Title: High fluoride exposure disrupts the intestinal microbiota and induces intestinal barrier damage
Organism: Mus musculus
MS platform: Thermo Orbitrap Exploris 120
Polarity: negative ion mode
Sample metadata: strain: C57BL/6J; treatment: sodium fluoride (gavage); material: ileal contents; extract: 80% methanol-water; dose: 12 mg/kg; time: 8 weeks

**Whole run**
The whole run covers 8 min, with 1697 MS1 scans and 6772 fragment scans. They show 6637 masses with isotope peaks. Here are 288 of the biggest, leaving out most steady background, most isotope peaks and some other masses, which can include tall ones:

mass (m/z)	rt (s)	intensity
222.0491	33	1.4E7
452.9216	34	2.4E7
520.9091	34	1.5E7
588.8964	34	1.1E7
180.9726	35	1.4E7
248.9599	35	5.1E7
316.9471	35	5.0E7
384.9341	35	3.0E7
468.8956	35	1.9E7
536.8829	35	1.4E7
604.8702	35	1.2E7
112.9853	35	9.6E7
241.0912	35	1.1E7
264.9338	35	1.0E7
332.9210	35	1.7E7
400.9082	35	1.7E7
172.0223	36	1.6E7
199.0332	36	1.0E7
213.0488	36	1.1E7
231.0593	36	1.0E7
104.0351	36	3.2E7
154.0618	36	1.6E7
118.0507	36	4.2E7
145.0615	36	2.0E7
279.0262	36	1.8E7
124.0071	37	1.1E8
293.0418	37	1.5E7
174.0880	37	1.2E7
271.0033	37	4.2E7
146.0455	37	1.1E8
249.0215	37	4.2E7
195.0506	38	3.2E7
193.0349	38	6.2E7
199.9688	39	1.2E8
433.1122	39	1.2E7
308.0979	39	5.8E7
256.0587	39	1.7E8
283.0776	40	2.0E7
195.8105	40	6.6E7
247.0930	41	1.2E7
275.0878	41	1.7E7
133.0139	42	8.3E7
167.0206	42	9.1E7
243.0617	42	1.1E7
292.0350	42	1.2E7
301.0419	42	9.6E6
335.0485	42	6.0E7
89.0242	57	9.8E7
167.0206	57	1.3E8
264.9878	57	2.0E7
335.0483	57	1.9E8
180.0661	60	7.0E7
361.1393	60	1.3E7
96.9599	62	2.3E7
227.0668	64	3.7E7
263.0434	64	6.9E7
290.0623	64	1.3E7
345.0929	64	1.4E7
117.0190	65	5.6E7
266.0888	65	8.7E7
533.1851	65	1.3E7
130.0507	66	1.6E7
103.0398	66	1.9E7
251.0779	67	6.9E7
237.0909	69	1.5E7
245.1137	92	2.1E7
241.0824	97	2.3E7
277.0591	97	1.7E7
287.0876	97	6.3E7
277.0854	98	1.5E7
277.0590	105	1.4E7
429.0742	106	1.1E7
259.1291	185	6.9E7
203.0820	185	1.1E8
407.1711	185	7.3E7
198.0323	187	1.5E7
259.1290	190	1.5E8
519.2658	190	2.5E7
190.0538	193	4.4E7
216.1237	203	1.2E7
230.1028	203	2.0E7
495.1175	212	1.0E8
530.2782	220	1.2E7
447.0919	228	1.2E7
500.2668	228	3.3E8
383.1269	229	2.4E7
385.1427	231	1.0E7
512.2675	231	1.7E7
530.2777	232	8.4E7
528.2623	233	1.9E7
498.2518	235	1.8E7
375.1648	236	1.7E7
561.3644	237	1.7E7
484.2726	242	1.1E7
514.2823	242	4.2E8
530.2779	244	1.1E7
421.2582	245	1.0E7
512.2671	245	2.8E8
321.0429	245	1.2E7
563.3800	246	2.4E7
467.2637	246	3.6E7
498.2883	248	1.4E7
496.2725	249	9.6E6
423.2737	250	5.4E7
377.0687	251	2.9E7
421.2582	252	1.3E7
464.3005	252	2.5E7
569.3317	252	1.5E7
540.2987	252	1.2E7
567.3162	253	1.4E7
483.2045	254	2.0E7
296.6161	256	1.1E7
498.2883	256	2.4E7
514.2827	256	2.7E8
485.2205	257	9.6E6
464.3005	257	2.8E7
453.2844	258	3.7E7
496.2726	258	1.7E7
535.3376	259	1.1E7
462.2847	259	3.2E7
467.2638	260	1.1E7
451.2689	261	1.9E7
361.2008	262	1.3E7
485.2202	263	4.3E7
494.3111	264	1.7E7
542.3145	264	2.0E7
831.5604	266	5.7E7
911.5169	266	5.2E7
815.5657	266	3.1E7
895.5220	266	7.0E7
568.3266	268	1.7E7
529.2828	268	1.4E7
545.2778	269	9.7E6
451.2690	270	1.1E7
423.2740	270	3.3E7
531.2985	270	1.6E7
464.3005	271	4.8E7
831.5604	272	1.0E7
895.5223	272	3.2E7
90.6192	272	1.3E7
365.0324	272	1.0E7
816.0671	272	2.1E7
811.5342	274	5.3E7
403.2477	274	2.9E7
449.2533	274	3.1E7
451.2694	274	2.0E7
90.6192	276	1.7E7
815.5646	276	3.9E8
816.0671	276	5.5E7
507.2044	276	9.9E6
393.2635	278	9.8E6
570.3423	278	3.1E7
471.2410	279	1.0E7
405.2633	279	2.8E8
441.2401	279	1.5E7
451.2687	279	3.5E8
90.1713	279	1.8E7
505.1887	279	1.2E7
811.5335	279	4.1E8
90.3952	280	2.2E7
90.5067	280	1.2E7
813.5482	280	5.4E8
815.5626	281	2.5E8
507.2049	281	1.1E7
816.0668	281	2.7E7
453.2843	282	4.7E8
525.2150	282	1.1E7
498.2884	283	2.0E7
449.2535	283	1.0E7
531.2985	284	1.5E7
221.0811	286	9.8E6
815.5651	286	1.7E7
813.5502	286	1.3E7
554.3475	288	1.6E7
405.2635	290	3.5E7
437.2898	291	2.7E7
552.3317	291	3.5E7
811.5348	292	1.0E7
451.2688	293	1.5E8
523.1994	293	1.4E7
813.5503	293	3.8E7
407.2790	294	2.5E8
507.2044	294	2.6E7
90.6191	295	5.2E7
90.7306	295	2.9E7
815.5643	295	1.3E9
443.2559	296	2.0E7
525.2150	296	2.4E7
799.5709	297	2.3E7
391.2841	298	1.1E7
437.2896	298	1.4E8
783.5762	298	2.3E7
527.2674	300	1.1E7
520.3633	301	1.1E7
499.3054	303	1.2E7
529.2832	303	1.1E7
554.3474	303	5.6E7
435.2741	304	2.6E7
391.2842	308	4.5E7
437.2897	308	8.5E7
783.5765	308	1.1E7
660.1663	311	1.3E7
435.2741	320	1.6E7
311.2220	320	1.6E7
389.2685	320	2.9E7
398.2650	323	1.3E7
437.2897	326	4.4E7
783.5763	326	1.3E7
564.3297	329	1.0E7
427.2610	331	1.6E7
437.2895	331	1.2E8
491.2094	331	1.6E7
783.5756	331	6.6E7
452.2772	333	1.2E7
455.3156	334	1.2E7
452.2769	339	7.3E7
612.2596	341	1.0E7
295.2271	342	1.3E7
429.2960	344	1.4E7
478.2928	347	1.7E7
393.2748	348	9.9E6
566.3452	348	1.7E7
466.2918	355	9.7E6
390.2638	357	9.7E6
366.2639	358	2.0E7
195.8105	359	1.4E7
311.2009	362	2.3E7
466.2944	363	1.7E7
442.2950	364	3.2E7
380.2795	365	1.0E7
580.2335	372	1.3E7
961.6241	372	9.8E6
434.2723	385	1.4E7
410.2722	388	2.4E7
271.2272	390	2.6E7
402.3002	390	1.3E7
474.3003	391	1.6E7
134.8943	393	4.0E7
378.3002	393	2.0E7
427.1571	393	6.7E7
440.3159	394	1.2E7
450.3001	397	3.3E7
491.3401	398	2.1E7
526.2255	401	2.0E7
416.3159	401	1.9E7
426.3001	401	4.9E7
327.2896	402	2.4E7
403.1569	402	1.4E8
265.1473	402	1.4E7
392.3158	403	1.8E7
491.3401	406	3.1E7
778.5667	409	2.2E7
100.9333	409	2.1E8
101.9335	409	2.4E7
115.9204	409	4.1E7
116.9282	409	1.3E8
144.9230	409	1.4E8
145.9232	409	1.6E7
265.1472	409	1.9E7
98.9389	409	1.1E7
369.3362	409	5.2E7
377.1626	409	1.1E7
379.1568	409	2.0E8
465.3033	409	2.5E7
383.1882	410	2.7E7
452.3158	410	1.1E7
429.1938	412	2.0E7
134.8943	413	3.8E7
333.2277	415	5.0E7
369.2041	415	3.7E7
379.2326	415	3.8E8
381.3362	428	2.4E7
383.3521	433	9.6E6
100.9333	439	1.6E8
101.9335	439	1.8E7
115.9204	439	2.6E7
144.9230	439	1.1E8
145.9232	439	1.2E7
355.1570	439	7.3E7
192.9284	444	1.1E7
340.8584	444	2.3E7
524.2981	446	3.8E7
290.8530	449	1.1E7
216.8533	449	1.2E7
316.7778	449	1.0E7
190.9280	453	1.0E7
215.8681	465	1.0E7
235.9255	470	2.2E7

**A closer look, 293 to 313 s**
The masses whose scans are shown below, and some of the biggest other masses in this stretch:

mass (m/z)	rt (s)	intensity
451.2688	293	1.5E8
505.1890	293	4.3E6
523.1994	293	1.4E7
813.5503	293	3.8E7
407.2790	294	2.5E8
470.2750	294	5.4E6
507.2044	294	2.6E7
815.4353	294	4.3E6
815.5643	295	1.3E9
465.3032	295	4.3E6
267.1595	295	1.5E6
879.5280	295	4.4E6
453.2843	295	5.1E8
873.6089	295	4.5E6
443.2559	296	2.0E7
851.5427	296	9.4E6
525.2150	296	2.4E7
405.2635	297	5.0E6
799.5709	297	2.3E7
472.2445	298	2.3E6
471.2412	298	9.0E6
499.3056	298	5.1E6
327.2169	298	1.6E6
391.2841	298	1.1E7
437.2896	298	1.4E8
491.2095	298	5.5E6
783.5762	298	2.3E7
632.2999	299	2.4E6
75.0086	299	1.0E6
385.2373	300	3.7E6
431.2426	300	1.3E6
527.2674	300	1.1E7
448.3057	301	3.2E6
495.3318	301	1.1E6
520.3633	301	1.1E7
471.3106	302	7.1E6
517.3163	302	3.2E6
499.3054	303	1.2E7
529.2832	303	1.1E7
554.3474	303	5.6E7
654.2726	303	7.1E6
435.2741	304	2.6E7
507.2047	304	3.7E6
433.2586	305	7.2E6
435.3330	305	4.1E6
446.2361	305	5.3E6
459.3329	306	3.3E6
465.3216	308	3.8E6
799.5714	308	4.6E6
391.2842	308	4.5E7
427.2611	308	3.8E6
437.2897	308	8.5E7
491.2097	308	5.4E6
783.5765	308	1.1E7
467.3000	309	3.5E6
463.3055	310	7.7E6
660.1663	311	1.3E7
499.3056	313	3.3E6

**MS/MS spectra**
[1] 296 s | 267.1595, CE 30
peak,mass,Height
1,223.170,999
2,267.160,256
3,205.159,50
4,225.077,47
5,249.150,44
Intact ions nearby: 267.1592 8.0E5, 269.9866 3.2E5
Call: Likely formula C15H24O4 ([M-H]-, ion C15H23O4-).

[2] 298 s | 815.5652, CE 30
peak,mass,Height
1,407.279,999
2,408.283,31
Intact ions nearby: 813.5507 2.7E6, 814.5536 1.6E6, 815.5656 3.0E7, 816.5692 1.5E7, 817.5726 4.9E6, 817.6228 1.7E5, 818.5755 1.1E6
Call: The ion is C48H79O10-. Class: Steroids and steroid derivatives.

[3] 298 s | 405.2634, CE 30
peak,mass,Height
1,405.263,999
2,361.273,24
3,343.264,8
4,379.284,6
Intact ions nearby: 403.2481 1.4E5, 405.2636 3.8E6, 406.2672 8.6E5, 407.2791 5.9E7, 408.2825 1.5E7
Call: Fragment formulas: 361.273 C23H37O3-, 343.264 C23H35O2-. Likely formula C24H38O5 ([M-H]-, ion C24H37O5-). Class: Steroids and steroid derivatives.
Structure candidates for C24H38O5 [M-H]-, most likely first: 3-Dehydrocholic acid, CC(CCC(=O)O)C1CCC2C3C(O)CC4CC(=O)CCC4(C)C3CC(O)C12C 0.14 | other 0.86

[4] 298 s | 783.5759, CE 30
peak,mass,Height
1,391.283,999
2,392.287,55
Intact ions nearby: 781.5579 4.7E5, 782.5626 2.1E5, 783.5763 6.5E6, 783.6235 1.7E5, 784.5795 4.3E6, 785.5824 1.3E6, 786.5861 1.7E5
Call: The ion is C48H79O8-. Class: Steroids and steroid derivatives.

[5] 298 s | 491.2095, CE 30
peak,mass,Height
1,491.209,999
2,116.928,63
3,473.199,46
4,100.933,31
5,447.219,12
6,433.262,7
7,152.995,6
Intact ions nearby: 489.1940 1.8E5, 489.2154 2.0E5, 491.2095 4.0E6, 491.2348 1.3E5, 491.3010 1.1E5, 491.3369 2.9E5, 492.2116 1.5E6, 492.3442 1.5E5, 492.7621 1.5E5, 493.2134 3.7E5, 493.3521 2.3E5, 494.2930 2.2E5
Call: Mass differences fit H2O to 473.199, CO2 to 447.219.

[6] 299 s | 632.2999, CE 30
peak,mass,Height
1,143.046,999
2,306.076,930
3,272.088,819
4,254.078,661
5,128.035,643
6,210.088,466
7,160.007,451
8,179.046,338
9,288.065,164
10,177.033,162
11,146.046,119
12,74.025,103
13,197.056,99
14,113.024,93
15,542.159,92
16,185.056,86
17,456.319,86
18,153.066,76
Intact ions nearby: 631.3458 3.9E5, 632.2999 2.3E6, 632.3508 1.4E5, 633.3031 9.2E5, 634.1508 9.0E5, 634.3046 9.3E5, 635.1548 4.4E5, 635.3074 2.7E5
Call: Formula candidates: C32H46N3O8S- 0.49.

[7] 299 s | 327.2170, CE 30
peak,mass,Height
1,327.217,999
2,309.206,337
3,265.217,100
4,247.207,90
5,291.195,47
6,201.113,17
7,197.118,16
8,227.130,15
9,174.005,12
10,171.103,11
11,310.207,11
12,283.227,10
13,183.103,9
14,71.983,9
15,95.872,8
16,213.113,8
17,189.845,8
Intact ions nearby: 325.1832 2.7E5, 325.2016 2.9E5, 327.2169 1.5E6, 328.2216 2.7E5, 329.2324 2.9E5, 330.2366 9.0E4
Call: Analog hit: 4-Oxododecanedioic acid | O=C(O)CCCCCCCC(=O)CCC(=O)O | [M-H]- | delta +84.0939 | +C6H12. That gives C18H32O5 ([M-H]-). Likely change: C6H12 more (longer chain). The link is tentative.

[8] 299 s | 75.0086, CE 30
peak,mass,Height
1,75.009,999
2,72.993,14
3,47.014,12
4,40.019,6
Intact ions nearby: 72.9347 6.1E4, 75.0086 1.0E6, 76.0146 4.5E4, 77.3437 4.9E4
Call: Mass differences fit CO to 47.014. Likely formula C2H4O3 ([M-H]-, ion C2H3O3-).

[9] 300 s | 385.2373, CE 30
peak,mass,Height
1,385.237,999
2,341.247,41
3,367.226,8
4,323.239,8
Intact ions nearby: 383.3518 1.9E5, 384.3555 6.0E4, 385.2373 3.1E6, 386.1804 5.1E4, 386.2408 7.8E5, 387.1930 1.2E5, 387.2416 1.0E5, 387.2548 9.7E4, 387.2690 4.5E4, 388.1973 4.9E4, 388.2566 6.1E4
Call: Likely formula C24H34O4 ([M-H]-, ion C24H33O4-).
Structure candidates for C24H34O4 [M-H]-, most likely first: 12alpha-hydroxy-3-oxochola-4,6-dien-24-oate, CC(CCC(=O)O)C1CCC2C3C=CC4=CC(=O)CCC4(C)C3CC(O)C12C 0.11 | other 0.89

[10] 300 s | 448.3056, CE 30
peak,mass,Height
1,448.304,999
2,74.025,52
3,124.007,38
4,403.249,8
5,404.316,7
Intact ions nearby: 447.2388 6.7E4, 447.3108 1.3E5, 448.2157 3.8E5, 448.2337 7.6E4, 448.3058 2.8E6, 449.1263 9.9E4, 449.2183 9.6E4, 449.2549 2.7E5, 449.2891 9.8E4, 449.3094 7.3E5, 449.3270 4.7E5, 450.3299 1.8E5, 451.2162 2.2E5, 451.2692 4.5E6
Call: Mass differences fit CO2 to 404.316. Likely Glycoursodeoxycholic acid, CC(CCC(=O)NCC(=O)O)C1CCC2C3C(O)CC4CC(O)CCC4(C)C3CCC12C or a close isomer (C26H43NO5, [M-H]-). Class: Steroids and steroid derivatives. This scan alone may not settle the call.

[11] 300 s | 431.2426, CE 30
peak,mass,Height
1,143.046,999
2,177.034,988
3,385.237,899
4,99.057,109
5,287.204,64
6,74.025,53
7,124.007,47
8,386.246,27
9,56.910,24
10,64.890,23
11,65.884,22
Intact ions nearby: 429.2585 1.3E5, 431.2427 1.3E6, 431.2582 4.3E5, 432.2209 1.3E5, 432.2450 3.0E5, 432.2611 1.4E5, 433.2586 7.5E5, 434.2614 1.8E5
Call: Comes out with scan 9, and the two masses fit one molecule, C24H34O4, as [M-H]- there and [M+HCOO]- here. The ion is then C25H35O6-.

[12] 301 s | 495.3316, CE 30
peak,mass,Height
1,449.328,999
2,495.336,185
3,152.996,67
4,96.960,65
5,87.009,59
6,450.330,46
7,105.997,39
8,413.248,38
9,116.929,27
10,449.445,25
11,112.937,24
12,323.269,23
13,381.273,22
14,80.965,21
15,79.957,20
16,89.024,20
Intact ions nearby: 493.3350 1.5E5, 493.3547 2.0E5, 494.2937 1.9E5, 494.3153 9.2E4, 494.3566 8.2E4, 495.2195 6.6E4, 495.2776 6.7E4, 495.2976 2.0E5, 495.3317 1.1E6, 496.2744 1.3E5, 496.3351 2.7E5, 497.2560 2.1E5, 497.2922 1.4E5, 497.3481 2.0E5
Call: The ion is C28H47O7-.

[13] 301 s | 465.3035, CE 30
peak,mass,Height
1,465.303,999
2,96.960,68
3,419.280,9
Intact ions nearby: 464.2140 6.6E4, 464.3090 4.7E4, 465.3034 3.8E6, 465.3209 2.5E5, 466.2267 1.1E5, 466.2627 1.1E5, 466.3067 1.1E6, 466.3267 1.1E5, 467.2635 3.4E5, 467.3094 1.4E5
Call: Likely cholesterol sulfate, CC(C)CCCC(C)C1CCC2C3CC=C4CC(OS(=O)(=O)O)CCC4(C)C3CCC12C or a close isomer (C27H46O4S, [M-H]-). Class: Steroids and steroid derivatives. This scan alone may not settle the call.
Structure candidates for C27H46O4S [M-H]-, most likely first: cholesterol sulfate, CC(C)CCCC(C)C1CCC2C3CC=C4CC(OS(=O)(=O)O)CCC4(C)C3CCC12C 0.45 | CC(CCC(C)(C)C)C1CCC2C3CC=C4CC(OS(=O)(=O)O)CCC4(C)C3CCC12C 0.10 | CC(C)CCCC(C)C1CC2C3CC=C4CC(OS(=O)(=O)O)CCC4(C)C3CCC2(C)C1 0.03 | other 0.42

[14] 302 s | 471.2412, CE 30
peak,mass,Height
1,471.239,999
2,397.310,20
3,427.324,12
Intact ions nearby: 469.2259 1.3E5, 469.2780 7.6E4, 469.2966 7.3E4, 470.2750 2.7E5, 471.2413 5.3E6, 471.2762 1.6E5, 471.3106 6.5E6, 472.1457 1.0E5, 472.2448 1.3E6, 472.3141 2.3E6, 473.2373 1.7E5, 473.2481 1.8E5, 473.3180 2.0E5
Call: The ion is C24H39O7S-. This scan alone may not settle the call. The spectrum may be mixed.

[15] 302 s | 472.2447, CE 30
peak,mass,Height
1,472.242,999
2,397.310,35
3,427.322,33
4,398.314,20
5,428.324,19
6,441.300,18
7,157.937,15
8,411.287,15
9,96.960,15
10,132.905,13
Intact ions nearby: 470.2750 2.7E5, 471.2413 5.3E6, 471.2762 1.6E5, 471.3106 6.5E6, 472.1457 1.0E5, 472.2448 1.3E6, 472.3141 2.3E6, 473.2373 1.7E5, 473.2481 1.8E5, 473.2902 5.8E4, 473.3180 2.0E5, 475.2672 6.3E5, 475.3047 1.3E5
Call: The ion is C24H39O7S-. The selected precursor is its M+1 isotope peak. The spectrum may be mixed.

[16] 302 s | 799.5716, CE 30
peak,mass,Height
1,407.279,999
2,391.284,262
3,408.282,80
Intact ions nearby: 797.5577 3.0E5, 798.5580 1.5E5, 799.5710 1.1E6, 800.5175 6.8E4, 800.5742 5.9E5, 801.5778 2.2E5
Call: Ion formula probably C48H79O9-.

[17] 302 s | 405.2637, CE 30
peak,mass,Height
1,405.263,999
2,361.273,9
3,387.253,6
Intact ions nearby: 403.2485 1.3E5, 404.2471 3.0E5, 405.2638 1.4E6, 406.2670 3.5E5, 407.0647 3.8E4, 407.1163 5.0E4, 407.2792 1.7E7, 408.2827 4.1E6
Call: Mass differences fit H2O to 387.253. Likely formula C24H38O5 ([M-H]-, ion C24H37O5-).

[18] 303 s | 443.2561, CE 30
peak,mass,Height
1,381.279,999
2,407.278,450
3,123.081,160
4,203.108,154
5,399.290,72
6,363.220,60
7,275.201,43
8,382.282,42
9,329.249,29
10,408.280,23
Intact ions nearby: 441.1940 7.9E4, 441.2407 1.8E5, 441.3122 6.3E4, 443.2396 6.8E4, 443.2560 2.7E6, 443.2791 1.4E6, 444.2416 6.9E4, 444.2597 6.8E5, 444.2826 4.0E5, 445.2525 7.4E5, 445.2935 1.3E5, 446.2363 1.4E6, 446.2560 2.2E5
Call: The ion is C24H40ClO5-.

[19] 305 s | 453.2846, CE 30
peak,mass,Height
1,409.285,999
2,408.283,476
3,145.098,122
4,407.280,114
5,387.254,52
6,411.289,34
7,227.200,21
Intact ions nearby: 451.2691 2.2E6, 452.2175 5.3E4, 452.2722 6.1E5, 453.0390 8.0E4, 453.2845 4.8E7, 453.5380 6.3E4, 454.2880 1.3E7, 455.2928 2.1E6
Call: Comes out with scan 18, and the two masses fit one molecule, C24H40O5, as [M+Cl]- there and [M+HCOO]- here. The ion is then C25H41O7-.

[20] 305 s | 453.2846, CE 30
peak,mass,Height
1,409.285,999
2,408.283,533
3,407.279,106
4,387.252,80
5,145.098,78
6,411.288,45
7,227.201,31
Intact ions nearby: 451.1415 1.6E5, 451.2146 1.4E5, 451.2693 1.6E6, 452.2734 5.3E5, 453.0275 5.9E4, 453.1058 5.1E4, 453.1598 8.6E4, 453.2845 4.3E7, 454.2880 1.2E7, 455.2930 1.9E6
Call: Comes out with scan 18, and the two masses fit one molecule, C24H40O5, as [M+Cl]- there and [M+HCOO]- here. The ion is then C25H41O7-.

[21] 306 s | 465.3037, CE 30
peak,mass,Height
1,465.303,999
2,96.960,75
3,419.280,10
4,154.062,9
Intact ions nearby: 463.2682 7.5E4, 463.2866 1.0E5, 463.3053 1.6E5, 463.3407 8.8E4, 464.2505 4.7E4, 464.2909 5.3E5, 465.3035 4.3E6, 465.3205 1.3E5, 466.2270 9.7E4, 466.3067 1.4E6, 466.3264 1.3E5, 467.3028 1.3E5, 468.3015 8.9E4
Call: Tentatively cholesterol sulfate, CC(C)CCCC(C)C1CCC2C3CC=C4CC(OS(=O)(=O)O)CCC4(C)C3CCC12C or a related isomer (C27H46O4S, [M-H]-). Class: Steroids and steroid derivatives.
Structure candidates for C27H46O4S [M-H]-, most likely first: cholesterol sulfate, CC(C)CCCC(C)C1CCC2C3CC=C4CC(OS(=O)(=O)O)CCC4(C)C3CCC12C 0.36 | CC(C)CCCC(C)C1CCC2C3CC=C4C(OS(=O)(=O)O)CCCC4(C)C3CCC12C 0.12 | CC(CCC(C)(C)C)C1CCC2C3CC=C4CC(OS(=O)(=O)O)CCC4(C)C3CCC12C 0.08 | CC(C)CCCC(C)C1CC2C3CC=C4CC(OS(=O)(=O)O)CCC4(C)C3CCC2(C)C1 0.06 | CC(C)CCCC(C)C1CCC2C3CC=C4CCCC(OS(=O)(=O)O)C4(C)C3CCC12C 0.04 | other 0.34

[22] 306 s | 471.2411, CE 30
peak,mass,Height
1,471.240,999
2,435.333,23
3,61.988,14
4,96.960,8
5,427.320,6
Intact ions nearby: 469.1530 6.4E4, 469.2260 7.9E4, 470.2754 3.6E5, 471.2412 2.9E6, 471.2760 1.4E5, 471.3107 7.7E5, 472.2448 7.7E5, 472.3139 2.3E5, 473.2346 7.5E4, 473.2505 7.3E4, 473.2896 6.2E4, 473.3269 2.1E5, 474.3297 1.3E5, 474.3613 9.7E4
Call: The ion is C24H39O7S-. This scan alone may not settle the call.

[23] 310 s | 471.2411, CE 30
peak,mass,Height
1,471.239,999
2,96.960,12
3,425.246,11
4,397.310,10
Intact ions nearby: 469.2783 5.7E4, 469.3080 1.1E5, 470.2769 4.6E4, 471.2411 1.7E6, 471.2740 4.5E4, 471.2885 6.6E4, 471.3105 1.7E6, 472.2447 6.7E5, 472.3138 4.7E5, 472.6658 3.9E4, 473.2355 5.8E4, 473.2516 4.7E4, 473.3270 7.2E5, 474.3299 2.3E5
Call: The ion is C24H39O7S-. This scan alone may not settle the call. The spectrum may be mixed.

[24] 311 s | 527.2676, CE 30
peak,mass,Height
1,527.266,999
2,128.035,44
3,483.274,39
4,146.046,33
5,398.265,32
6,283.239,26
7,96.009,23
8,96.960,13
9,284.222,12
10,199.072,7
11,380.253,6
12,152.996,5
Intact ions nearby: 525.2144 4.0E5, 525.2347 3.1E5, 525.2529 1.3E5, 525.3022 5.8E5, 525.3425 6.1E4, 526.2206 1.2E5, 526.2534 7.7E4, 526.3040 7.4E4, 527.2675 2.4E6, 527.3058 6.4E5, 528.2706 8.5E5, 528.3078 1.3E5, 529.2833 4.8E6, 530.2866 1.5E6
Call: No annotation.

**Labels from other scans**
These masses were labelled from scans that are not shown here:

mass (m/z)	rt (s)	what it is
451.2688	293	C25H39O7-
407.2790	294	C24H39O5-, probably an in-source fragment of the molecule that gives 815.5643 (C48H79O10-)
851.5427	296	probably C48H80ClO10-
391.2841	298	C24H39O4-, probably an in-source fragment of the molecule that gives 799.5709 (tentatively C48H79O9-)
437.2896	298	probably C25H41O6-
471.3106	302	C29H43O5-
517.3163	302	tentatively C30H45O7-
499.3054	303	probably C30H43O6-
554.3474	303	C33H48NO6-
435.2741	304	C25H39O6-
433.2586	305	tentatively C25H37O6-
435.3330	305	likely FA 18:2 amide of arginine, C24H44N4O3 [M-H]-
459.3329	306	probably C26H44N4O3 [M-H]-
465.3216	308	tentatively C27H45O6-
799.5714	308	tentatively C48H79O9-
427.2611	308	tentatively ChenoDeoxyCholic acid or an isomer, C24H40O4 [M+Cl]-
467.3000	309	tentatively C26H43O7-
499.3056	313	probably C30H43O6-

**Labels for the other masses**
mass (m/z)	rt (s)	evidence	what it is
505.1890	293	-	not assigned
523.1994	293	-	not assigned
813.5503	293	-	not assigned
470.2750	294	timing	probably [M+NO3]- of the molecule that gives 453.2843 (C24H40O5)
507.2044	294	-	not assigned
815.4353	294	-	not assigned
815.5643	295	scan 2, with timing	probably [2M-H]- of the molecule that gives 453.2843 (C24H40O5)
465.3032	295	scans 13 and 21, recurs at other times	likely cholesterol sulfate or an isomer, C27H46O4S [M-H]- (perhaps background, or a peak's tail)
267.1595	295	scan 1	probably C15H24O4 [M-H]-
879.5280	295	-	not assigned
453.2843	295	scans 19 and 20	probably C25H41O7- (the spectrum may be mixed), which with 443.2559, 470.2750 and 815.5643 fits [M+HCOO]- of C24H40O5
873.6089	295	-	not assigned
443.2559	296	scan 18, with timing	probably [M+Cl]- of the molecule that gives 453.2843 (C24H40O5)
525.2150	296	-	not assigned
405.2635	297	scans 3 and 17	probably C24H38O5 [M-H]-
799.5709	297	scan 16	tentatively C48H79O9-
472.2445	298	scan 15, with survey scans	probably an isotope peak of 471.2412
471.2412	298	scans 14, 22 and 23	probably C24H39O7S- (the spectrum may be mixed)
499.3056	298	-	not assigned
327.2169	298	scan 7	probably C18H32O5 [M-H]-
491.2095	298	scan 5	not assigned
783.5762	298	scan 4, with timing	probably [2M-H]- of the molecule that gives 437.2896 (C24H40O4)
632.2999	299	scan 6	not assigned
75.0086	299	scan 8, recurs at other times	probably C2H4O3 [M-H]- (perhaps background, or a peak's tail)
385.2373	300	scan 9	probably C24H34O4 [M-H]-
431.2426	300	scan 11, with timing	probably [M+HCOO]- of the molecule that gives 385.2373 (C24H34O4)
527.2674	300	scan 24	not assigned
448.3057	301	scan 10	likely Glycoursodeoxycholic acid or an isomer, C26H43NO5 [M-H]-
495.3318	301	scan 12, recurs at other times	probably C28H47O7- (perhaps background, or a peak's tail)
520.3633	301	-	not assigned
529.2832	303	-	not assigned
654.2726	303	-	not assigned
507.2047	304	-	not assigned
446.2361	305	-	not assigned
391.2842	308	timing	probably [M-H]- of the molecule that gives 427.2611 (tentatively ChenoDeoxyCholic acid or an isomer)
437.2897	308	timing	probably [M+HCOO]- of the molecule that gives 427.2611 (tentatively ChenoDeoxyCholic acid or an isomer)
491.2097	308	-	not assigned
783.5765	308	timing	probably [2M-H]- of the molecule that gives 427.2611 (tentatively ChenoDeoxyCholic acid or an isomer)
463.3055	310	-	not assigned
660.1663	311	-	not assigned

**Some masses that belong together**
- At 295 s, 4 masses probably come from one molecule, C24H40O5: 453.2843 [M+HCOO]-, 443.2559 [M+Cl]-, 470.2750 [M+NO3]- and 815.5643 [2M-H]-.
- At 298 s, 2 masses probably come from one molecule, C24H40O4: 437.2896 [M+HCOO]- and 783.5762 [2M-H]-.
- At 300 s, 2 masses probably come from one molecule, C24H34O4: 385.2373 [M-H]- and 431.2426 [M+HCOO]-.
- At 308 s, 4 masses probably come from one molecule, tentatively ChenoDeoxyCholic acid or an isomer (C24H40O4): 427.2611 [M+Cl]-, 391.2842 [M-H]-, 437.2897 [M+HCOO]- and 783.5765 [2M-H]-.